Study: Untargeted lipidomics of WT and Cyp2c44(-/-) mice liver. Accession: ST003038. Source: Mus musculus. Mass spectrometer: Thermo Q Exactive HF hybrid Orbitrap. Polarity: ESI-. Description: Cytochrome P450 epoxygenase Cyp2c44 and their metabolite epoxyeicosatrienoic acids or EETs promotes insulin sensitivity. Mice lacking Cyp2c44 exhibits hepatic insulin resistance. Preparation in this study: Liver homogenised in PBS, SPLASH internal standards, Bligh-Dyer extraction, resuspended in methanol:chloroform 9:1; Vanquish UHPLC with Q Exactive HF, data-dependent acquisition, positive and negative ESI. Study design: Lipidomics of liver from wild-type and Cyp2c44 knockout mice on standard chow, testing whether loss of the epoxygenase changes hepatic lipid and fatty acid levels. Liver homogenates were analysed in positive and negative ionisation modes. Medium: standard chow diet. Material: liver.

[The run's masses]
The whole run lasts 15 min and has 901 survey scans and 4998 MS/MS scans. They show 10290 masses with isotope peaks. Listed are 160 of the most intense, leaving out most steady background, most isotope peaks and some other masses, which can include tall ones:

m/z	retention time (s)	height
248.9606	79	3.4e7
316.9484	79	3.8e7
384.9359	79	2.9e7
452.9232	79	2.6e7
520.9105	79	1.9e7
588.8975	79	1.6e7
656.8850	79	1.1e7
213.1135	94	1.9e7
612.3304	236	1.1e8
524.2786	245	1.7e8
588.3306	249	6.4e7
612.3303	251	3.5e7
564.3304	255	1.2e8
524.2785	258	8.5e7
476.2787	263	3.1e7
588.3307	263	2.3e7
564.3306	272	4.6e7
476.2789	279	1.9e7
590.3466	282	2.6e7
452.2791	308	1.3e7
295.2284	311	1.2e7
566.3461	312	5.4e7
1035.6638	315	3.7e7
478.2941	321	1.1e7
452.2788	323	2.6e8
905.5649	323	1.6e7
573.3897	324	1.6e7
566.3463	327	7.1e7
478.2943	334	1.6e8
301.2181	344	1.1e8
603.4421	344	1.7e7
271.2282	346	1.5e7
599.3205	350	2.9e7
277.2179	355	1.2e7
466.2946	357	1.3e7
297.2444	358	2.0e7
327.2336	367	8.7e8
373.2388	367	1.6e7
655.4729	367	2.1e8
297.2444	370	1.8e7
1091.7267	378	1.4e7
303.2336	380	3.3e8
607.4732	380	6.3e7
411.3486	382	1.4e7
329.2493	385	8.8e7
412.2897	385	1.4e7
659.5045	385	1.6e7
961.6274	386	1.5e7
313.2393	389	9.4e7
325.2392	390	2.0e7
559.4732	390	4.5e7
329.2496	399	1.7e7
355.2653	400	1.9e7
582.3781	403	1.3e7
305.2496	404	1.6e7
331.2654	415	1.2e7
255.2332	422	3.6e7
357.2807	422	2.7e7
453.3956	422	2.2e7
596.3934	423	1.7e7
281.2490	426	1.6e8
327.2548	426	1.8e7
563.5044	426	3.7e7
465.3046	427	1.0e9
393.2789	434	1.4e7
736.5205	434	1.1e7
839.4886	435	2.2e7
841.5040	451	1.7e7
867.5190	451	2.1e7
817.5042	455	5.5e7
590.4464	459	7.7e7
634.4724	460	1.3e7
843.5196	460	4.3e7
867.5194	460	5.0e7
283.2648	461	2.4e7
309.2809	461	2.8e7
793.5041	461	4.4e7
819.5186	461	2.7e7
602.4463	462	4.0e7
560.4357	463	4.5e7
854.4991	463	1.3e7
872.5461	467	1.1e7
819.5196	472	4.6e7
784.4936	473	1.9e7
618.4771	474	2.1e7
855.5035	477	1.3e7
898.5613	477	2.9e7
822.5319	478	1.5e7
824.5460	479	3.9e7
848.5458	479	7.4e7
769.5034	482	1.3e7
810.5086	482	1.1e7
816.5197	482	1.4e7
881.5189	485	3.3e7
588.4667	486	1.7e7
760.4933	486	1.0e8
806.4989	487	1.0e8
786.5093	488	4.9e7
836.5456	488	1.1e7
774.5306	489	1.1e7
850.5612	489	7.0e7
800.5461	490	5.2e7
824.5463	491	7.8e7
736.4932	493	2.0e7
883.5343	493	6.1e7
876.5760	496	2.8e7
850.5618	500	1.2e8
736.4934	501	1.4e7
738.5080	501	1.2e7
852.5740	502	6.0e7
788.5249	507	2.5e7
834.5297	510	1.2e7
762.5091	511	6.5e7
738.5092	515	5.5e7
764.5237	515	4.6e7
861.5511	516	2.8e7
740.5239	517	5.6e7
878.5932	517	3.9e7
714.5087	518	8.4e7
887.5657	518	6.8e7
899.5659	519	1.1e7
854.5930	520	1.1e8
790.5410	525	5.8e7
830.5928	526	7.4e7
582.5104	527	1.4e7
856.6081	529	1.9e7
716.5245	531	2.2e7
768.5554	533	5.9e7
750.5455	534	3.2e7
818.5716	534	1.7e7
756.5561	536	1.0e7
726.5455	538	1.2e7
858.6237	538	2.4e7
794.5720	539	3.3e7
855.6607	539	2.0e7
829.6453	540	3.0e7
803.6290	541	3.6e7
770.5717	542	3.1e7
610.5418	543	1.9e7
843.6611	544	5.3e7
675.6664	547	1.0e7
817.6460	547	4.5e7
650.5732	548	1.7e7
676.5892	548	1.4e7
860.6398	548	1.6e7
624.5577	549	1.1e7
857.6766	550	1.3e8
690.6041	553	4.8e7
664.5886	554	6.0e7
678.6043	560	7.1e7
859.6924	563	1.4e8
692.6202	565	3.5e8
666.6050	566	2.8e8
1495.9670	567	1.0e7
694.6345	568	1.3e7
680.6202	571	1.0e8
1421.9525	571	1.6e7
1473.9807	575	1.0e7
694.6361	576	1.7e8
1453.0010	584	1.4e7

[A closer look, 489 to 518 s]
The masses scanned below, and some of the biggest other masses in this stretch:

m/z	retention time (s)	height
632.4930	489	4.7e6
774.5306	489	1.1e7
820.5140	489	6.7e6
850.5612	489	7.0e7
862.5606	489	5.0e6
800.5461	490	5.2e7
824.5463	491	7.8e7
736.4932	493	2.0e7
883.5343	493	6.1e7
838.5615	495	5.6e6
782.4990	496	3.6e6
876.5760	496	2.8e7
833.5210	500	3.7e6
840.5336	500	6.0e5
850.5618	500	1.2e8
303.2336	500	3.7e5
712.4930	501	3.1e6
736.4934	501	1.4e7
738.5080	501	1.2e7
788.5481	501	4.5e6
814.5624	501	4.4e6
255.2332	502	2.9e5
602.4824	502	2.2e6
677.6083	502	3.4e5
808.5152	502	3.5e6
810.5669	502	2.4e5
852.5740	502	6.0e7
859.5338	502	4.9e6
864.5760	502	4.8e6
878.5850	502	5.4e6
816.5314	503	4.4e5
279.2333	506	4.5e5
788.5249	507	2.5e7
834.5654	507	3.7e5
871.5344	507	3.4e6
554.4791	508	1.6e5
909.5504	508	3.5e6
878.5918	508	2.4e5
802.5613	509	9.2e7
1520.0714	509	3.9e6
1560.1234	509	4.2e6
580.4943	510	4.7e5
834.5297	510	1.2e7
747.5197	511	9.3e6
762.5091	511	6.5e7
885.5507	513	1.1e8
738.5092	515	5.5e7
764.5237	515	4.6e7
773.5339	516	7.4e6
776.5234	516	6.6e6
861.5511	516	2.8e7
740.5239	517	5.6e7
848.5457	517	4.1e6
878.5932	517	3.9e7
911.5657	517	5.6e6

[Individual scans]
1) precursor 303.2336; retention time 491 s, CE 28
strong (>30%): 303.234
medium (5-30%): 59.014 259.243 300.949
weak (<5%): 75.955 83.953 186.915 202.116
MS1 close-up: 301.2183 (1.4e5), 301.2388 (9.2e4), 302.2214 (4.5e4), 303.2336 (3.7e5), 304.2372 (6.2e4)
Best ion formula, uncertain: C20H31O2-. May be an in-source fragment.

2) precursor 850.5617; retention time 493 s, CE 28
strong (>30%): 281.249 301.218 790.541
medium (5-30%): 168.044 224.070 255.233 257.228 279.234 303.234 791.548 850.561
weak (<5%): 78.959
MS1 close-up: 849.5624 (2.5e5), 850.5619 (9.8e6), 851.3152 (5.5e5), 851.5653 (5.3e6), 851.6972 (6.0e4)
Fragments are those of a phosphatidylcholine. Mass fits PC 38:6, C46H80NO8P, as [M+HCOO]-.
Peaks: 850.561 = C47H81NO10P- (precursor); 790.541 = C45H77NO8P- loss of C2H4O2; 303.234 = C20H31O2-; 301.218 = C20H29O2-; 281.249 = C18H33O2-; 279.234 = C18H31O2-; 257.228 = C19H29-; 255.233 = C16H31O2-; 224.070 = C7H15NO5P-; 168.044 = C4H11NO4P-; 78.959 = O3P-

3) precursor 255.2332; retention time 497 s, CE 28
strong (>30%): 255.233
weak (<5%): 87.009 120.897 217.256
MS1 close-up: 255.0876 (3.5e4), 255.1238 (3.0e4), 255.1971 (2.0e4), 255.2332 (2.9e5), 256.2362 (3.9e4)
Best ion formula, uncertain: C16H31O2-. May be an in-source fragment.

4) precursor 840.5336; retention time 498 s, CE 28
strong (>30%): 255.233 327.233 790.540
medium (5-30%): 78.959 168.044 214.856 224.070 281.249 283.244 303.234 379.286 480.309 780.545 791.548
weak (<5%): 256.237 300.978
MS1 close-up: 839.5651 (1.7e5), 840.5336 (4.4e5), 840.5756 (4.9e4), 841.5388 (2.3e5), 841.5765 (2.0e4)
Elutes with scan 2, and together they fit one molecule, C46H80NO8P, as [M+HCOO]- there and [M+Cl]- here. So this ion is probably C46H80ClNO8P-.
Peaks: 379.286 = C23H39O4-; 327.233 = C22H31O2-; 303.234 = C20H31O2-; 283.244 = C21H31-; 281.249 = C18H33O2-; 255.233 = C16H31O2-

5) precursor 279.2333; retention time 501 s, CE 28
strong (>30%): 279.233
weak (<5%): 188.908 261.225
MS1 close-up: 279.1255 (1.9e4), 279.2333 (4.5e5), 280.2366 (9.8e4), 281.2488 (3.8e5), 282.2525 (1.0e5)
Best ion formula, uncertain: C18H31O2-. A better scan would help confirm this.

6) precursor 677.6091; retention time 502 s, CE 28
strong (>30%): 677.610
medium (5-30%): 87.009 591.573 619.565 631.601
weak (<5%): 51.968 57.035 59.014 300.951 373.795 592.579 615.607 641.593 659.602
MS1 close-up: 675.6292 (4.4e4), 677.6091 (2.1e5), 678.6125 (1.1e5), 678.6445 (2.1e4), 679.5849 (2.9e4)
Low-mass fragments fit 87.009 C3H3O3-, 59.014 C2H3O2-, 57.035 C3H5O-.

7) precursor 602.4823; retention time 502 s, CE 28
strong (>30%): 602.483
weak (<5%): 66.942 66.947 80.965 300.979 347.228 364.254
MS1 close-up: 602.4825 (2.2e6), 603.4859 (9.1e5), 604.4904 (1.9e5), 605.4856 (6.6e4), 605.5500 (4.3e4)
Best ion formula, uncertain: C34H68NO5S-. A better scan would help confirm this.

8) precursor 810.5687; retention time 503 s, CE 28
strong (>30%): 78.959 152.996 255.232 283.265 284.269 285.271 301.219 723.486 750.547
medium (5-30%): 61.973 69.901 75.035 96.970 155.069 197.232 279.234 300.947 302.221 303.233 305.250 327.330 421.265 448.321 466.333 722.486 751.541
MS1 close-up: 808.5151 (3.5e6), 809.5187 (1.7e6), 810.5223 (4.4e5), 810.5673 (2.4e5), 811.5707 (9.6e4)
Best ion formula, uncertain: C45H81NO9P-. This ion alone may not settle the call. Confidence 0.61. The spectrum may be mixed.
Peaks: 750.547 = C43H77NO7P- loss of C2H4O2; 723.486 = C40H70NO8P-•; 448.321 = C23H47NO5P-; 305.250 = C20H33O2-; 303.233 = C20H31O2-; 283.265 = C18H35O2-; 279.234 = C18H31O2-; 255.232 = C16H31O2-; 152.996 = C3H6O5P-; 96.970 = H2O4P-; 78.959 = O3P-

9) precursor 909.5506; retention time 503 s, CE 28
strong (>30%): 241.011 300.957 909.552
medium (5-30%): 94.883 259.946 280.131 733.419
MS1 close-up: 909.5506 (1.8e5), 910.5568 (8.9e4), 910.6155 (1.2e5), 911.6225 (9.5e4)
Best ion formula, uncertain: C49H82O13P-.

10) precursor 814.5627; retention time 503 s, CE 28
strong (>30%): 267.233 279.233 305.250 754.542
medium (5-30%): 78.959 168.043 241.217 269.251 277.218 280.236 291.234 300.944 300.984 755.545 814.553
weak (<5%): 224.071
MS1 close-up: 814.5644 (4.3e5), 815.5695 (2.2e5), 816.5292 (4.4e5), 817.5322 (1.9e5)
PC 35:3, C43H80NO8P, [M+HCOO]-; phosphatidylcholine by its class-specific fragments.
Peaks: 814.553 = C44H81NO10P- (precursor); 754.542 = C42H77NO8P- loss of C2H4O2; 305.250 = C20H33O2-; 291.234 = C19H31O2-; 279.233 = C18H31O2-; 277.218 = C18H29O2-; 267.233 = C17H31O2-; 241.217 = C15H29O2-; 168.043 = C4H11NO4P-; 78.959 = O3P-

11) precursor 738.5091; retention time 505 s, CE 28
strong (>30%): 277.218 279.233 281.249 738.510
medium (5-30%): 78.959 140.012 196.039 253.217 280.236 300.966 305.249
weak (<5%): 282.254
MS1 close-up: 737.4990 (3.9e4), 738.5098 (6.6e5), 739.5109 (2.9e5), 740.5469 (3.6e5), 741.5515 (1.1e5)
PE 36:4, C41H74NO8P, [M-H]-; phosphatidylethanolamine by its class-specific fragments.
Peaks: 738.510 = C41H73NO8P- (precursor); 305.249 = C20H33O2-; 281.249 = C18H33O2-; 279.233 = C18H31O2-; 277.218 = C18H29O2-; 253.217 = C16H29O2-; 196.039 = C5H11NO5P-; 140.012 = C2H7NO4P-; 78.959 = O3P-

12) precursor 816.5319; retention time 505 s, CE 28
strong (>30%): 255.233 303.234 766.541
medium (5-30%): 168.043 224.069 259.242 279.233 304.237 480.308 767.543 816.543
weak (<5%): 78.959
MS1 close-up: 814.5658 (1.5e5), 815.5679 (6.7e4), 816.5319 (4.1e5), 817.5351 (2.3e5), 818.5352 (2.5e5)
Likely the lipid PC 36:4 (C44H80NO8P, [M+Cl]-). Confidence 0.75.
Peaks: 303.234 = C20H31O2-; 279.233 = C18H31O2-; 255.233 = C16H31O2-

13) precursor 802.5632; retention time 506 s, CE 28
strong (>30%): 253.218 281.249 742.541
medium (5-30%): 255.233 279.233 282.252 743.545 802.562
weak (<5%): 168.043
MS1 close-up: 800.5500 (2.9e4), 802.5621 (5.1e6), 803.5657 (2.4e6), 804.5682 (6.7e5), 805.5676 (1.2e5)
Level 3: PC 16:1_18:1 | C42H80NO8P | [M+HCOO]-.
Peaks: 802.562 = C43H81NO10P- (precursor); 742.541 = C41H77NO8P- loss of C2H4O2; 281.249 = C18H33O2-; 279.233 = C18H31O2-; 255.233 = C16H31O2-; 253.218 = C16H29O2-; 168.043 = C4H11NO4P-

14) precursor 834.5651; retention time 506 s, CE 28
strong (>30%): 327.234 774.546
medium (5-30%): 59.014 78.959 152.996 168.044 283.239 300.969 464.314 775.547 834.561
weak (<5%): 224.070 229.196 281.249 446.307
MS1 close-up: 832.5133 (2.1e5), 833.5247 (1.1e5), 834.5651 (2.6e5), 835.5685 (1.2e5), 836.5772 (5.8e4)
Likely the lipid PC O-38:7 (C46H80NO7P, [M+HCOO]-). Confidence 0.73.
Peaks: 834.561 = C47H81NO9P- (precursor); 774.546 = C45H77NO7P- loss of C2H4O2; 464.314 = C23H47NO6P-; 446.307 = C30H40NO2-; 327.234 = C22H31O2-; 281.249 = C18H33O2-; 229.196 = C17H25-; 224.070 = C7H15NO5P-; 168.044 = C4H11NO4P-; 152.996 = C3H6O5P-; 78.959 = O3P-; 59.014 = C2H3O2-

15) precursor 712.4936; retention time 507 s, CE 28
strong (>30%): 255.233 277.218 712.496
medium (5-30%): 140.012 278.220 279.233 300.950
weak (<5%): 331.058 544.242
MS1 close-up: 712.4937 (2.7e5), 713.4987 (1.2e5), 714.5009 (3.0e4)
phosphatidylethanolamine; PE 16:0_18:3; C39H72NO8P; [M-H]-.
Peaks: 712.496 = C39H71NO8P- (precursor); 279.233 = C18H31O2-; 277.218 = C18H29O2-; 255.233 = C16H31O2-; 140.012 = C2H7NO4P-

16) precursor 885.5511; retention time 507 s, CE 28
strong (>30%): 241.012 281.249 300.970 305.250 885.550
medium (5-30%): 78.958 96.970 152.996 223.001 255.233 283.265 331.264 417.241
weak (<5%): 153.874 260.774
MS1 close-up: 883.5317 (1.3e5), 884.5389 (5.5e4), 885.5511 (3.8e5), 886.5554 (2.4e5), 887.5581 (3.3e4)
[M-H]- of PI 18:1_20:3, C47H83O13P (rule-based lipid annotation).
Peaks: 885.550 = C47H82O13P- (precursor); 417.241 = C21H38O6P-; 331.264 = C22H35O2-; 305.250 = C20H33O2-; 283.265 = C18H35O2-; 281.249 = C18H33O2-; 255.233 = C16H31O2-; 241.012 = C6H10O8P-; 223.001 = C6H8O7P-; 152.996 = C3H6O5P-; 96.970 = H2O4P-; 78.958 = O3P-

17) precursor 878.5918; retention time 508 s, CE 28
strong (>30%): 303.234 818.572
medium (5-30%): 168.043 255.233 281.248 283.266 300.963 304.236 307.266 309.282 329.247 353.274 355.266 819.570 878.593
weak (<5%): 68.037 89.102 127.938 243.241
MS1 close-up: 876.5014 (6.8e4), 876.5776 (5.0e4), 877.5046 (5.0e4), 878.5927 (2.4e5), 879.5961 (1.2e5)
Level 3: PC 40:6 | C48H84NO8P | [M+HCOO]-.
Peaks: 878.593 = C49H85NO10P- (precursor); 818.572 = C47H81NO8P- loss of C2H4O2; 307.266 = C20H35O2-; 303.234 = C20H31O2-; 281.248 = C18H33O2-; 255.233 = C16H31O2-; 168.043 = C4H11NO4P-

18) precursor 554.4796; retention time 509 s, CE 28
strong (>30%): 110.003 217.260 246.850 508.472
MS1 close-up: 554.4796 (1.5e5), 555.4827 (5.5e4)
Composition C33H64NO5-; not identified further. A better scan would help confirm this. Some main peaks are unassigned, so the spectrum may be mixed.

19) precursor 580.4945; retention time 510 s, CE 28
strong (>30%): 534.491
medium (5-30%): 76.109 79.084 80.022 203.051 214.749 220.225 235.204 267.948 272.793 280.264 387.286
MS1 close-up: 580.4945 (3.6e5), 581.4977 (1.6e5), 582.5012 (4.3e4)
Composition C35H66NO5-; not identified further. Confidence 0.97. Likely class: Fatty Acyls. A better scan would help confirm this.
Peaks: 534.491 = C34H64NO3- loss of CH2O2; 280.264 = C18H34NO-

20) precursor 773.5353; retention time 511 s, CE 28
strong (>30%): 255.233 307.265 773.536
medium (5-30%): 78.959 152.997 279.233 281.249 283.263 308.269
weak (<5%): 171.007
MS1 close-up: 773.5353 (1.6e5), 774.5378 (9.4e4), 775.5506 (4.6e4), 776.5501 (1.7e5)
[M-H]- of PG 36:2, C42H79O10P (rule-based lipid annotation).
Peaks: 773.536 = C42H78O10P- (precursor); 307.265 = C20H35O2-; 281.249 = C18H33O2-; 279.233 = C18H31O2-; 255.233 = C16H31O2-; 171.007 = C3H8O6P-; 152.997 = C3H6O5P-; 78.959 = O3P-

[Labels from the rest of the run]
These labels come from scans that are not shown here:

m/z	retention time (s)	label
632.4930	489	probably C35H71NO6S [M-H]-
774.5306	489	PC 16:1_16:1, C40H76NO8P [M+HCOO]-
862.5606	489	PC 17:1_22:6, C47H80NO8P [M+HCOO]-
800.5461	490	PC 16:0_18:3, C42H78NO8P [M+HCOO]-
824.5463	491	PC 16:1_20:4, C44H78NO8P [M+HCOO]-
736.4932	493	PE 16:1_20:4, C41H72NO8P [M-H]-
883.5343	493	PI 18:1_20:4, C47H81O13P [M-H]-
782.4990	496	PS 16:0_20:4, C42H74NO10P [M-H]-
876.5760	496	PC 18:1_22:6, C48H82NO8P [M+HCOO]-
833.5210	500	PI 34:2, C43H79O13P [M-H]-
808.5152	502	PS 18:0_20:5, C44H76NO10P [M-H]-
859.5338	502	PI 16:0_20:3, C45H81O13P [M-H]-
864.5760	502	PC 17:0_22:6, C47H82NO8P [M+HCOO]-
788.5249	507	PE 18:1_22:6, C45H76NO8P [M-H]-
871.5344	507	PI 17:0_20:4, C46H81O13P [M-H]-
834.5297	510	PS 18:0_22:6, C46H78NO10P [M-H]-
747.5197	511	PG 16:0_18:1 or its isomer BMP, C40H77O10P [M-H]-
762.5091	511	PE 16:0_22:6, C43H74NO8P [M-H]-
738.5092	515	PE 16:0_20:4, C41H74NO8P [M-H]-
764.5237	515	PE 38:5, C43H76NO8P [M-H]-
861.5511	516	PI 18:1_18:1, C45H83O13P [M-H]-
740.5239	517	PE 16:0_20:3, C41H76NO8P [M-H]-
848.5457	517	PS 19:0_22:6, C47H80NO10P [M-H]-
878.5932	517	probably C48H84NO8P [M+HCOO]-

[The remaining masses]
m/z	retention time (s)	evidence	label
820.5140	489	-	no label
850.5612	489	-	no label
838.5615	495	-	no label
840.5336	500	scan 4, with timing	probably [M+Cl]- of the molecule that gives 850.5618 (PC 38:6)
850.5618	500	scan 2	PC 38:6, C46H80NO8P [M+HCOO]-
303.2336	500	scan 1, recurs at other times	tentatively C20H31O2- (perhaps background, or a peak's tail)
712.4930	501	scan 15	PE 16:0_18:3, C39H72NO8P [M-H]-
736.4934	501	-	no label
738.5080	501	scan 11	PE 36:4, C41H74NO8P [M-H]-
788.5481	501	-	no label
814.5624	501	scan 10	PC 35:3, C43H80NO8P [M+HCOO]-
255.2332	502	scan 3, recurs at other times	tentatively C16H31O2- (perhaps background, or a peak's tail)
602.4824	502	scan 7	tentatively C34H68NO5S-
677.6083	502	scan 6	no label
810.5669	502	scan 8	tentatively C45H81NO9P- (the spectrum may be mixed)
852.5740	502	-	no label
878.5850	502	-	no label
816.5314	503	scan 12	likely PC 36:4, C44H80NO8P [M+Cl]-
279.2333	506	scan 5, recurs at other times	tentatively C18H31O2- (perhaps background, or a peak's tail)
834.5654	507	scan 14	likely PC O-38:7, C46H80NO7P [M+HCOO]-
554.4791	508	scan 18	probably C33H64NO5- (the spectrum may be mixed)
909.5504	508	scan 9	tentatively C49H82O13P-
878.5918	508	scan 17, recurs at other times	PC 40:6, C48H84NO8P [M+HCOO]- (perhaps background, or a peak's tail)
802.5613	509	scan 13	PC 16:1_18:1, C42H80NO8P [M+HCOO]-
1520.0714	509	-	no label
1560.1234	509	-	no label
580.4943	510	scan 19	probably C35H66NO5-
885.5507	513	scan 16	PI 18:1_20:3, C47H83O13P [M-H]-
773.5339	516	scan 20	PG 36:2 or its isomer BMP, C42H79O10P [M-H]-
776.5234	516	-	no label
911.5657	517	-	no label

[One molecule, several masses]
- At 500 s, 2 masses probably come from one molecule, PC 38:6 (C46H80NO8P): 850.5618 [M+HCOO]- and 840.5336 [M+Cl]-.